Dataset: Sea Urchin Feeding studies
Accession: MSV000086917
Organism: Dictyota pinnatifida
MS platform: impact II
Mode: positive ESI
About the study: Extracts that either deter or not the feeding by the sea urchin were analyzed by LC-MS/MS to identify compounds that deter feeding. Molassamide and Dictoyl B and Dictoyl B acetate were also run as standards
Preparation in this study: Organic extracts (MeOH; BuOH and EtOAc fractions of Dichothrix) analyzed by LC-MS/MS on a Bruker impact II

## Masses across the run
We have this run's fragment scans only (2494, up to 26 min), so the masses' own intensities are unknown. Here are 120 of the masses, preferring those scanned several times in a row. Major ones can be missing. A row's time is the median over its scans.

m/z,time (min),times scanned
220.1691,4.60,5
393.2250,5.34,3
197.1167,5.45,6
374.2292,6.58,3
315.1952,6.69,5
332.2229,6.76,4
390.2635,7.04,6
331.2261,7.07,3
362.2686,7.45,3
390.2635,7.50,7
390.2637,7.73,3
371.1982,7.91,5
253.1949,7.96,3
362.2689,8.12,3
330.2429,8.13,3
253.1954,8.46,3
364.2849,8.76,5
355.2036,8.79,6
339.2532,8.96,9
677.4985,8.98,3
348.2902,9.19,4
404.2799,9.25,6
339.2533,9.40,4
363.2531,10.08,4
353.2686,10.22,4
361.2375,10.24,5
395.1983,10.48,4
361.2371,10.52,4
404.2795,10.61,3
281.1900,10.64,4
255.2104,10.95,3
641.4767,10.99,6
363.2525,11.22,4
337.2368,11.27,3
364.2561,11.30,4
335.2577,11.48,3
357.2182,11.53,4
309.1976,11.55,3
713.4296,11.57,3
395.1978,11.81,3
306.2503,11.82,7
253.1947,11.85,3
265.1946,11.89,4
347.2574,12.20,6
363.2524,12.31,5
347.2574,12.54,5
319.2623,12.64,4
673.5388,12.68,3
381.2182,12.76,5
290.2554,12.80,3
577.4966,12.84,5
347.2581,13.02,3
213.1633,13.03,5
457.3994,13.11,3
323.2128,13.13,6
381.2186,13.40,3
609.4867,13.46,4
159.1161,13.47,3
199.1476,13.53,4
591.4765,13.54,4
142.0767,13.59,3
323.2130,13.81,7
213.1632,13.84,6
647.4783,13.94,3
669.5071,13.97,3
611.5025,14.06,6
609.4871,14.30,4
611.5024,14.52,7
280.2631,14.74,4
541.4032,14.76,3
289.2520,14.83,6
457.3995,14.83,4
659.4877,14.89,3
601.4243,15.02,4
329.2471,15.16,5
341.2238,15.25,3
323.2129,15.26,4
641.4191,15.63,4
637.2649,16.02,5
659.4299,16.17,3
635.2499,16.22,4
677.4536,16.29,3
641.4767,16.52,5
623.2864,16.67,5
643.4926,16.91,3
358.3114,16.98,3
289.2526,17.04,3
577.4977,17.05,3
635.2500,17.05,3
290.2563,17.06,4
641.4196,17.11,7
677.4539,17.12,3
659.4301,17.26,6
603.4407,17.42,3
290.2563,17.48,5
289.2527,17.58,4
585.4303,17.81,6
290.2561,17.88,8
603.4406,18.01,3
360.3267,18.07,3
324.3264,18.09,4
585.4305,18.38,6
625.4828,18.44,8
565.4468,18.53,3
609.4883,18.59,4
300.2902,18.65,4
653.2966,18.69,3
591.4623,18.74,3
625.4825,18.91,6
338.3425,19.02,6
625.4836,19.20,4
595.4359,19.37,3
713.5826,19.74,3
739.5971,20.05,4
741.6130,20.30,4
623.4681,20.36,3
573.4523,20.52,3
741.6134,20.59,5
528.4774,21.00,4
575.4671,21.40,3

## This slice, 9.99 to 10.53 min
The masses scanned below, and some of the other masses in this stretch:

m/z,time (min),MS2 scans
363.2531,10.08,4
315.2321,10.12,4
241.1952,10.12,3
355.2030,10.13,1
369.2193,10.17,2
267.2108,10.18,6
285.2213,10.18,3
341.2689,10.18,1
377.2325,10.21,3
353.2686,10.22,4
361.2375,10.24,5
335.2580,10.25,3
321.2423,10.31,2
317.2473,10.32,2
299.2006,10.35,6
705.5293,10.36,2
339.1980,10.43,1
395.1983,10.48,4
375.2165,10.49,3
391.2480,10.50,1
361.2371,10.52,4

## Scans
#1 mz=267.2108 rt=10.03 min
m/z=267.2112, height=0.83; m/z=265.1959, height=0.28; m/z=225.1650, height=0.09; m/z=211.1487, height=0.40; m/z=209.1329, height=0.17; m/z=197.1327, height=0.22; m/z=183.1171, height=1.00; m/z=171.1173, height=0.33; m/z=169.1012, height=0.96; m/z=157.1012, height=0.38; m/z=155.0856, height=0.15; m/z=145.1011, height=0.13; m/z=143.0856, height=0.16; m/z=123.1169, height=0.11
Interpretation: Ion formula C20H27+; adduct and structure open.
Fragment ions: m/z 267.2112 C20H27+ (precursor); m/z 209.1329 C16H17+; m/z 155.0856 C12H11+; m/z 123.1169 C9H15+

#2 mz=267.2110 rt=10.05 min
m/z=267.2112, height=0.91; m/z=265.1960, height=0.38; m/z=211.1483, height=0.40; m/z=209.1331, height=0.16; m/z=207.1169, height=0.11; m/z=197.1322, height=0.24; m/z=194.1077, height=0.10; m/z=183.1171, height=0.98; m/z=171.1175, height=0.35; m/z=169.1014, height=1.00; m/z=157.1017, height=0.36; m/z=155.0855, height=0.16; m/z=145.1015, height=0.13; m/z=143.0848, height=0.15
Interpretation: Ion formula C20H27+; adduct and structure open.
Fragment ions: m/z 267.2112 C20H27+ (precursor); m/z 155.0855 C12H11+

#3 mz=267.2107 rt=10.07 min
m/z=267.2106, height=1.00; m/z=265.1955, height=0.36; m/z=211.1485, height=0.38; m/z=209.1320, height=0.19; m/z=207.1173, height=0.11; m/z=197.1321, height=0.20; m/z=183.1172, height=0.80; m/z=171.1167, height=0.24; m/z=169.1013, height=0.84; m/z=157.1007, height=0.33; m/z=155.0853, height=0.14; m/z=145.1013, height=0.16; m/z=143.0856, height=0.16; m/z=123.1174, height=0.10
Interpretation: Ion formula C20H27+; adduct and structure open.
Fragment ions: m/z 267.2106 C20H27+ (precursor); m/z 209.1320 C16H17+; m/z 155.0853 C12H11+; m/z 123.1174 C9H15+

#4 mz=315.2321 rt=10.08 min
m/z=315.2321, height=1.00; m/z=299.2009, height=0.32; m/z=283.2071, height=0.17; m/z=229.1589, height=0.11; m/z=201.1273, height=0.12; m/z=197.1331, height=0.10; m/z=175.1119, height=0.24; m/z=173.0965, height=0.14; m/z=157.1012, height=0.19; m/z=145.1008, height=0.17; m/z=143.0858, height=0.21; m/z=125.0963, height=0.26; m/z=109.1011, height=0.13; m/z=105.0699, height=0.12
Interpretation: Ion formula C21H31O2+; adduct and structure open.
Fragment ions: m/z 315.2321 C21H31O2+ (precursor); m/z 299.2009 C20H27O2+; m/z 229.1589 C16H21O+; m/z 201.1273 C14H17O+; m/z 175.1119 C12H15O+; m/z 173.0965 C12H13O+; m/z 125.0963 C8H13O+; m/z 109.1011 C8H13+; m/z 105.0699 C8H9+

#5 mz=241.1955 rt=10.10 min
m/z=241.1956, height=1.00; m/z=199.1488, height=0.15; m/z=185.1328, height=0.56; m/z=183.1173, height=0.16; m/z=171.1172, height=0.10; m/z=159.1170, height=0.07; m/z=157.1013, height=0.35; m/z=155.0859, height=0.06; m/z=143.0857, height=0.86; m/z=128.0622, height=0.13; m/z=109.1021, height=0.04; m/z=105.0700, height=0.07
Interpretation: Ion formula C18H25+; adduct and structure open.
Fragment ions: m/z 241.1956 C18H25+ (precursor); m/z 155.0859 C12H11+; m/z 128.0622 C10H8+•; m/z 105.0700 C8H9+

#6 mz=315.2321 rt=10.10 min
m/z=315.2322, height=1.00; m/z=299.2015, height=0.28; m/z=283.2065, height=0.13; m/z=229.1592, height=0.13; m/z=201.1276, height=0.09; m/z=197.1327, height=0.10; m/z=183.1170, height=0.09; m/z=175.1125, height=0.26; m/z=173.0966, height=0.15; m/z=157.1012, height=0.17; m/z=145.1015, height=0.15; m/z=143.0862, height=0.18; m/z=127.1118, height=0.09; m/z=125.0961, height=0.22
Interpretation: Ion formula C21H31O2+; adduct and structure open.
Fragment ions: m/z 315.2322 C21H31O2+ (precursor); m/z 229.1592 C16H21O+; m/z 201.1276 C14H17O+; m/z 173.0966 C12H13O+; m/z 125.0961 C8H13O+

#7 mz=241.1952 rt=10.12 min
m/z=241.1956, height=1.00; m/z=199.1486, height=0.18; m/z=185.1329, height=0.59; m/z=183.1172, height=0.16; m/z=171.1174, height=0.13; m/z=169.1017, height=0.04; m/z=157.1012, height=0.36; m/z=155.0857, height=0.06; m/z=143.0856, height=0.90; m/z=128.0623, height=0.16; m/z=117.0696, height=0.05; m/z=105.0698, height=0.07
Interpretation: Ion formula C18H25+; adduct and structure open.
Fragment ions: m/z 241.1956 C18H25+ (precursor); m/z 155.0857 C12H11+; m/z 128.0623 C10H8+•; m/z 117.0696 C9H9+; m/z 105.0698 C8H9+

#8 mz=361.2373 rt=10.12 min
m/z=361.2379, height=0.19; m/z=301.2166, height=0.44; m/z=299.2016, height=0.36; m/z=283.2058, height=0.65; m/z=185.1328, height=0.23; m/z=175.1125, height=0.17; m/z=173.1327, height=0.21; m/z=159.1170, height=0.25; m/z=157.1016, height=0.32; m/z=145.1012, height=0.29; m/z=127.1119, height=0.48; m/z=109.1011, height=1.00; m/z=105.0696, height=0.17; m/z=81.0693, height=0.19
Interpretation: Ion formula C22H33O4+; adduct and structure open.
Fragment ions: m/z 361.2379 C22H33O4+ (precursor); m/z 301.2166 C20H29O2+; m/z 283.2058 C20H27O+; m/z 109.1011 C8H13+; m/z 105.0696 C8H9+; m/z 81.0693 C6H9+

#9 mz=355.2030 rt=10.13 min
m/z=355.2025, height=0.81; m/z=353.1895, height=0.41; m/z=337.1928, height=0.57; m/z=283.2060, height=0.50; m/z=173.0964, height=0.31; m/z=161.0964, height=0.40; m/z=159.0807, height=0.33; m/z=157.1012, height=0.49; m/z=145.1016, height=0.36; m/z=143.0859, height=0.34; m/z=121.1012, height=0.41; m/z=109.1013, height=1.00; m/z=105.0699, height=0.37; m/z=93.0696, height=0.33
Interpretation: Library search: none. Formula: undetermined. Neutral losses: H2O to 337.1928. Fragments with one fitting formula: 109.1013 C8H13+, 105.0699 C8H9+, 93.0696 C7H9+.

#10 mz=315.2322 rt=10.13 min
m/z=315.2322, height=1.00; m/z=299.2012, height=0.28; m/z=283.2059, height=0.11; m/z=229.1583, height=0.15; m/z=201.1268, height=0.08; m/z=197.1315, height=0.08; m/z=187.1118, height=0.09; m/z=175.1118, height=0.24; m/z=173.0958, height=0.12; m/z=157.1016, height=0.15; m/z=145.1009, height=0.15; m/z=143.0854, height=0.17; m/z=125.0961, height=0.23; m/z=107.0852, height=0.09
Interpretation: Ion formula C21H31O2+; adduct and structure open.
Fragment ions: m/z 315.2322 C21H31O2+ (precursor); m/z 299.2012 C20H27O2+; m/z 283.2059 C20H27O+; m/z 229.1583 C16H21O+; m/z 201.1268 C14H17O+; m/z 187.1118 C13H15O+; m/z 175.1118 C12H15O+; m/z 173.0958 C12H13O+; m/z 125.0961 C8H13O+; m/z 107.0852 C8H11+

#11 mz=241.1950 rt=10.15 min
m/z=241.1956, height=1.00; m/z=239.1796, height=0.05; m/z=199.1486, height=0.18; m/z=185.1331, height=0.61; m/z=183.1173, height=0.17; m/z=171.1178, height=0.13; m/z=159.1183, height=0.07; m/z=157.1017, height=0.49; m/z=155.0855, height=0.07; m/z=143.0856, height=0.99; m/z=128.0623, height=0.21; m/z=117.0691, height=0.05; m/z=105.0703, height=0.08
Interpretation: Ion formula C18H25+; adduct and structure open.
Fragment ions: m/z 241.1956 C18H25+ (precursor); m/z 155.0855 C12H11+; m/z 128.0623 C10H8+•; m/z 117.0691 C9H9+; m/z 105.0703 C8H9+

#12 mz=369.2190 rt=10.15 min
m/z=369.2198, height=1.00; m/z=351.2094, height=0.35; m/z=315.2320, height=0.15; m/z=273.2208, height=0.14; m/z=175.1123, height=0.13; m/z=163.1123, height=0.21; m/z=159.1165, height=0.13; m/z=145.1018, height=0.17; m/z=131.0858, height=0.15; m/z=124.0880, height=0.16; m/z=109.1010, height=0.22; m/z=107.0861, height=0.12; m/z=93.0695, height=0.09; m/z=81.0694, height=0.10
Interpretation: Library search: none. Formula: undetermined. Neutral losses: H2O to 351.2094. Fragments with one fitting formula: 109.1010 C8H13+, 93.0695 C7H9+, 81.0694 C6H9+.

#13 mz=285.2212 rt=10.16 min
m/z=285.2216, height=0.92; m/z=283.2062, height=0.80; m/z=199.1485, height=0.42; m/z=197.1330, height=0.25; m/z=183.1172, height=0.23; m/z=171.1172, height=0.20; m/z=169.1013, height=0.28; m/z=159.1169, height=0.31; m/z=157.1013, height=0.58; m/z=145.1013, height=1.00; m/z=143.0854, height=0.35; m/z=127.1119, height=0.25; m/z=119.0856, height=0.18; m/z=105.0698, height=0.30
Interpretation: Ion formula C20H29O+; adduct and structure open.
Fragment ions: m/z 285.2216 C20H29O+ (precursor); m/z 119.0856 C9H11+; m/z 105.0698 C8H9+

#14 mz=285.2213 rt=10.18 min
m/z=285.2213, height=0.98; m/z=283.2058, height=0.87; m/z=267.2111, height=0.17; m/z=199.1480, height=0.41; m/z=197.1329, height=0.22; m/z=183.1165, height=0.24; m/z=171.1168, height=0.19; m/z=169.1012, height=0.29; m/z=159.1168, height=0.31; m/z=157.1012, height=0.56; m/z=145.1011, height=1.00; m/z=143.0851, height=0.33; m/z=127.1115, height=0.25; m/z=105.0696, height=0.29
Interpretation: Ion formula C20H29O+; adduct and structure open.
Fragment ions: m/z 285.2213 C20H29O+ (precursor); m/z 267.2111 C20H27+; m/z 105.0696 C8H9+

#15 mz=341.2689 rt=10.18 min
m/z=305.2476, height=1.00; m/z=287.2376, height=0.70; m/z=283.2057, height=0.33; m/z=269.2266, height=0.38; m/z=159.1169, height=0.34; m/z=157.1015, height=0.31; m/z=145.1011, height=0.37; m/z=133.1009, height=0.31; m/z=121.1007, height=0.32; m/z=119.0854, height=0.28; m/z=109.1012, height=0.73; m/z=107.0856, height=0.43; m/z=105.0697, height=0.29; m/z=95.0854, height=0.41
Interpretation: Ion C20H37O4+, likely [M+H]+ of C20H36O4; structure open.
Fragment ions: m/z 305.2476 C20H33O2+; m/z 287.2376 C20H31O+; m/z 269.2266 C20H29+; m/z 119.0854 C9H11+; m/z 109.1012 C8H13+; m/z 107.0856 C8H11+; m/z 105.0697 C8H9+; m/z 95.0854 C7H11+

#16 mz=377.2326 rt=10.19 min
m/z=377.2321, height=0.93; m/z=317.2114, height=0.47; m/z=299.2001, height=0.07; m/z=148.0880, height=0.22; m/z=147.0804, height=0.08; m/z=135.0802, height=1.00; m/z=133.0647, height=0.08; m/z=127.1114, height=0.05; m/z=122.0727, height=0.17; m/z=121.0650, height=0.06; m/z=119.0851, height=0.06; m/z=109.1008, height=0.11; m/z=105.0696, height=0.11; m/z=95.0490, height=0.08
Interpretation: Ion formula C22H33O5+; adduct and structure open.
Fragment ions: m/z 377.2321 C22H33O5+ (precursor); m/z 317.2114 C20H29O3+; m/z 299.2001 C20H27O2+; m/z 148.0880 C10H12O+•; m/z 147.0804 C10H11O+; m/z 135.0802 C9H11O+; m/z 133.0647 C9H9O+; m/z 122.0727 C8H10O+•; m/z 121.0650 C8H9O+; m/z 119.0851 C9H11+; m/z 109.1008 C8H13+; m/z 105.0696 C8H9+; m/z 95.0490 C6H7O+

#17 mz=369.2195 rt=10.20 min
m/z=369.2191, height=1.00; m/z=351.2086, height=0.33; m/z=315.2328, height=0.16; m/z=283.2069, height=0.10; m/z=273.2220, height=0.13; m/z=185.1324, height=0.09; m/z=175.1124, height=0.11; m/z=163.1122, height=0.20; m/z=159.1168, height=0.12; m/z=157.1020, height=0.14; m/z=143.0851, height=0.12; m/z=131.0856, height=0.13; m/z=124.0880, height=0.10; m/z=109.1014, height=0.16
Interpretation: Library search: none. Formula: undetermined. Neutral losses: H2O to 351.2086. Fragments with one fitting formula: 109.1014 C8H13+.

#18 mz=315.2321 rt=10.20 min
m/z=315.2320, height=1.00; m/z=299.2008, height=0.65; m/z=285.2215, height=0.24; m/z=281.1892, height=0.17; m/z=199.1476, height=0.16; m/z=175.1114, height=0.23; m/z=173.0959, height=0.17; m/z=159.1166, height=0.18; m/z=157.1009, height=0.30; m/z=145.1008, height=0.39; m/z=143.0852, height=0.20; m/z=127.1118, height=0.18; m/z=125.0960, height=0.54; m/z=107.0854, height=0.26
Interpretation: Ion formula C21H31O2+; adduct and structure open. A better scan would help confirm this.
Fragment ions: m/z 315.2320 C21H31O2+ (precursor); m/z 299.2008 C20H27O2+; m/z 285.2215 C20H29O+; m/z 281.1892 C20H25O+; m/z 175.1114 C12H15O+; m/z 173.0959 C12H13O+; m/z 125.0960 C8H13O+; m/z 107.0854 C8H11+

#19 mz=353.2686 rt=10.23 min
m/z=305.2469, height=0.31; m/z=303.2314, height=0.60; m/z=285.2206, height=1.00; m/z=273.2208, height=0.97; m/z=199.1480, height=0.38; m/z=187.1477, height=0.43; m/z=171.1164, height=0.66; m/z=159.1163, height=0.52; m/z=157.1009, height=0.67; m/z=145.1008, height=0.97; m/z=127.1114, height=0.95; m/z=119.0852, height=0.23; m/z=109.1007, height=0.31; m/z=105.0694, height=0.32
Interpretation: Ion C21H37O4+, likely [M+H]+ of C21H36O4; structure open.
Fragment ions: m/z 305.2469 C20H33O2+; m/z 303.2314 C20H31O2+; m/z 285.2206 C20H29O+; m/z 273.2208 C19H29O+; m/z 119.0852 C9H11+; m/z 109.1007 C8H13+; m/z 105.0694 C8H9+

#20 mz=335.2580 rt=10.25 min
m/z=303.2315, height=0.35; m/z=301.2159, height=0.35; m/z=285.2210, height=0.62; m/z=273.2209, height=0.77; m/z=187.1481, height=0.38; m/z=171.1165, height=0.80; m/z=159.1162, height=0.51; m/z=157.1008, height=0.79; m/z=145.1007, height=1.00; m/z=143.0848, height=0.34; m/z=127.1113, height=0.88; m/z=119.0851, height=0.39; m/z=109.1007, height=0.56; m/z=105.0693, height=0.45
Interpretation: Appears at about the same time as scan 19, and together they fit one molecule, C21H36O4, as [M+H]+ there and [M+H-H2O]+ here. That would make the ion C21H35O3+.
Fragment ions: m/z 303.2315 C20H31O2+; m/z 301.2159 C20H29O2+; m/z 285.2210 C20H29O+; m/z 273.2209 C19H29O+; m/z 119.0851 C9H11+; m/z 109.1007 C8H13+; m/z 105.0693 C8H9+

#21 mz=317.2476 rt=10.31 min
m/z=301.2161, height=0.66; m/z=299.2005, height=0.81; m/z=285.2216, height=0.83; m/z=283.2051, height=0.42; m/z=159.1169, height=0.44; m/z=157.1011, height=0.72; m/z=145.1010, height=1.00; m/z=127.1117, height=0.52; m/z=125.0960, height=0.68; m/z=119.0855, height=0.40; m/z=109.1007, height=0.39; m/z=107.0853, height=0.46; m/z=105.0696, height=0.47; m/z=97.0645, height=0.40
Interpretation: Ion formula C21H33O2+; adduct and structure open.
Fragment ions: m/z 301.2161 C20H29O2+; m/z 285.2216 C20H29O+; m/z 283.2051 C20H27O+; m/z 125.0960 C8H13O+; m/z 119.0855 C9H11+; m/z 109.1007 C8H13+; m/z 107.0853 C8H11+; m/z 105.0696 C8H9+; m/z 97.0645 C6H9O+

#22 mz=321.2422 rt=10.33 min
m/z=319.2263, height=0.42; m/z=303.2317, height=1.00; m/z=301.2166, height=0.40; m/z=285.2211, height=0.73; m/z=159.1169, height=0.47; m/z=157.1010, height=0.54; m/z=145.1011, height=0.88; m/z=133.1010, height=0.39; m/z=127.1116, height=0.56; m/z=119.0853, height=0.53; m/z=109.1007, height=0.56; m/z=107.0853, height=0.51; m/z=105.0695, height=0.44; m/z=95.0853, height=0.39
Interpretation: Ion formula C20H33O3+; adduct and structure open.
Fragment ions: m/z 303.2317 C20H31O2+; m/z 285.2211 C20H29O+; m/z 119.0853 C9H11+; m/z 109.1007 C8H13+; m/z 107.0853 C8H11+; m/z 105.0695 C8H9+; m/z 95.0853 C7H11+

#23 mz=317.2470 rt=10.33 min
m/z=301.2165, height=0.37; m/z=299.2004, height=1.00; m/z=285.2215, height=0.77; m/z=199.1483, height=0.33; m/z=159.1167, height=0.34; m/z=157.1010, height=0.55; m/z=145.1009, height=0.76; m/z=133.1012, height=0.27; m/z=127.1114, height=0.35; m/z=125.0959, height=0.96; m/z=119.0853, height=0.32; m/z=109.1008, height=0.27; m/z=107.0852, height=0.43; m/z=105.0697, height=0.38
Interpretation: Ion formula C21H33O2+; adduct and structure open.
Fragment ions: m/z 301.2165 C20H29O2+; m/z 285.2215 C20H29O+; m/z 125.0959 C8H13O+; m/z 119.0853 C9H11+; m/z 109.1008 C8H13+; m/z 107.0852 C8H11+; m/z 105.0697 C8H9+

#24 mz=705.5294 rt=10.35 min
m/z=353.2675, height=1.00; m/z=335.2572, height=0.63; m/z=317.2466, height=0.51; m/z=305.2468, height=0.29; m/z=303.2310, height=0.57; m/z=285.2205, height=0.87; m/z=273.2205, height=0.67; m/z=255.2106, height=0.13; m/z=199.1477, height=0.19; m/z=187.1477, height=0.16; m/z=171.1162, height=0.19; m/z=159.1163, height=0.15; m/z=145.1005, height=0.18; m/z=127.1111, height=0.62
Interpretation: Ion formula C42H73O8+; adduct and structure open.
Fragment ions: m/z 353.2675 C21H37O4+; m/z 335.2572 C21H35O3+; m/z 317.2466 C21H33O2+; m/z 305.2468 C20H33O2+; m/z 303.2310 C20H31O2+; m/z 285.2205 C20H29O+; m/z 273.2205 C19H29O+; m/z 255.2106 C19H27+

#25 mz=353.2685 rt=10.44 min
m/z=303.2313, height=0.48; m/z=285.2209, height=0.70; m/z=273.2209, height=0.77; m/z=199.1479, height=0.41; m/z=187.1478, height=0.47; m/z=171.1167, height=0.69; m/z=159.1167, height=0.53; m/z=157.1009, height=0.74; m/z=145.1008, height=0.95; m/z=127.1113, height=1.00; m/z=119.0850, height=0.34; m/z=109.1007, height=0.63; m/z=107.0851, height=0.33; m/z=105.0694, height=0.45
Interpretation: Ion C21H37O4+, likely [M+H]+ of C21H36O4; structure open.
Fragment ions: m/z 303.2313 C20H31O2+; m/z 285.2209 C20H29O+; m/z 273.2209 C19H29O+; m/z 119.0850 C9H11+; m/z 109.1007 C8H13+; m/z 107.0851 C8H11+; m/z 105.0694 C8H9+

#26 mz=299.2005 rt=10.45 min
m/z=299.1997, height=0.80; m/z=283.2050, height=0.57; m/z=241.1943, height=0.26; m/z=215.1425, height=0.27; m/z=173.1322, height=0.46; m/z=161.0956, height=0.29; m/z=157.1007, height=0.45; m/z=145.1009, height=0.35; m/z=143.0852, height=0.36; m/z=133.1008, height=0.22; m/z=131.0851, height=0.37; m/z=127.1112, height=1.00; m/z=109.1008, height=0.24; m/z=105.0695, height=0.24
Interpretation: Ion formula C20H27O2+; adduct and structure open.
Fragment ions: m/z 299.1997 C20H27O2+ (precursor); m/z 241.1943 C18H25+; m/z 215.1425 C15H19O+; m/z 161.0956 C11H13O+; m/z 109.1008 C8H13+; m/z 105.0695 C8H9+

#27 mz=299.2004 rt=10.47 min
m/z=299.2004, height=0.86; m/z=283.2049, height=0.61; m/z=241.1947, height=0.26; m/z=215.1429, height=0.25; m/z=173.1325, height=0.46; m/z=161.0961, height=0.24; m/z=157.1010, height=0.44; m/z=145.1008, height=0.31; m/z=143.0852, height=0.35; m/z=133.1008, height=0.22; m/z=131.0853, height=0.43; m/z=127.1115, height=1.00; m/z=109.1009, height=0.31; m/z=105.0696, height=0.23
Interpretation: Ion formula C20H27O2+; adduct and structure open.
Fragment ions: m/z 299.2004 C20H27O2+ (precursor); m/z 241.1947 C18H25+; m/z 215.1429 C15H19O+; m/z 161.0961 C11H13O+; m/z 109.1009 C8H13+; m/z 105.0696 C8H9+

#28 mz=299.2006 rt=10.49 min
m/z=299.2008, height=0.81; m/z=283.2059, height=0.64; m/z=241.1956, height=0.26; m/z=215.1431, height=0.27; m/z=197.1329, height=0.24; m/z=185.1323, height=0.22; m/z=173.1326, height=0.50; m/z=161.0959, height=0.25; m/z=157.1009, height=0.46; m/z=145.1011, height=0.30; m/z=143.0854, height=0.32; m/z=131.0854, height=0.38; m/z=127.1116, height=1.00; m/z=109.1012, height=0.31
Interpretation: Ion formula C20H27O2+; adduct and structure open.
Fragment ions: m/z 299.2008 C20H27O2+ (precursor); m/z 241.1956 C18H25+; m/z 215.1431 C15H19O+; m/z 161.0959 C11H13O+; m/z 109.1012 C8H13+

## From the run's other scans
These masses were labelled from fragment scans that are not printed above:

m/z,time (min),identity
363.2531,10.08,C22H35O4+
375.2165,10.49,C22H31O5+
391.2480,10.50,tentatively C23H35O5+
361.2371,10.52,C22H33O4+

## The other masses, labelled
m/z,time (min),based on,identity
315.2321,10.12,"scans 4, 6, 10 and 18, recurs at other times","C21H31O2+ (perhaps background, or a peak's tail)"
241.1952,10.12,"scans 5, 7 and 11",C18H25+
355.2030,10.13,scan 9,not assigned
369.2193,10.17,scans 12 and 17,not assigned
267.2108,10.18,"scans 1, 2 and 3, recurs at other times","C20H27+ (perhaps background, or a peak's tail)"
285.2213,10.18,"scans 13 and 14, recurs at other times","C20H29O+ (perhaps background, or a peak's tail)"
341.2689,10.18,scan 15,probably C20H36O4 [M+H]+
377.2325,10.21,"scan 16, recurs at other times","C22H33O5+ (perhaps background, or a peak's tail)"
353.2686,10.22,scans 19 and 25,probably C21H36O4 [M+H]+
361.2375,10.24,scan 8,C22H33O4+
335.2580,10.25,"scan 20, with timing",probably [M+H-H2O]+ of the molecule that gives 353.2686 (C21H36O4)
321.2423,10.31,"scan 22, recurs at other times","C20H33O3+ (perhaps background, or a peak's tail)"
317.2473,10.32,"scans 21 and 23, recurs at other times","C21H33O2+ (perhaps background, or a peak's tail)"
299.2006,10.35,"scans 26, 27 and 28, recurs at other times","C20H27O2+ (perhaps background, or a peak's tail)"
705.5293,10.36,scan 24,C42H73O8+
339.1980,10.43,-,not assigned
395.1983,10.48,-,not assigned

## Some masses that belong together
- At 10.22 min, 2 masses probably come from one molecule, C21H36O4: 353.2686 [M+H]+ and 335.2580 [M+H-H2O]+.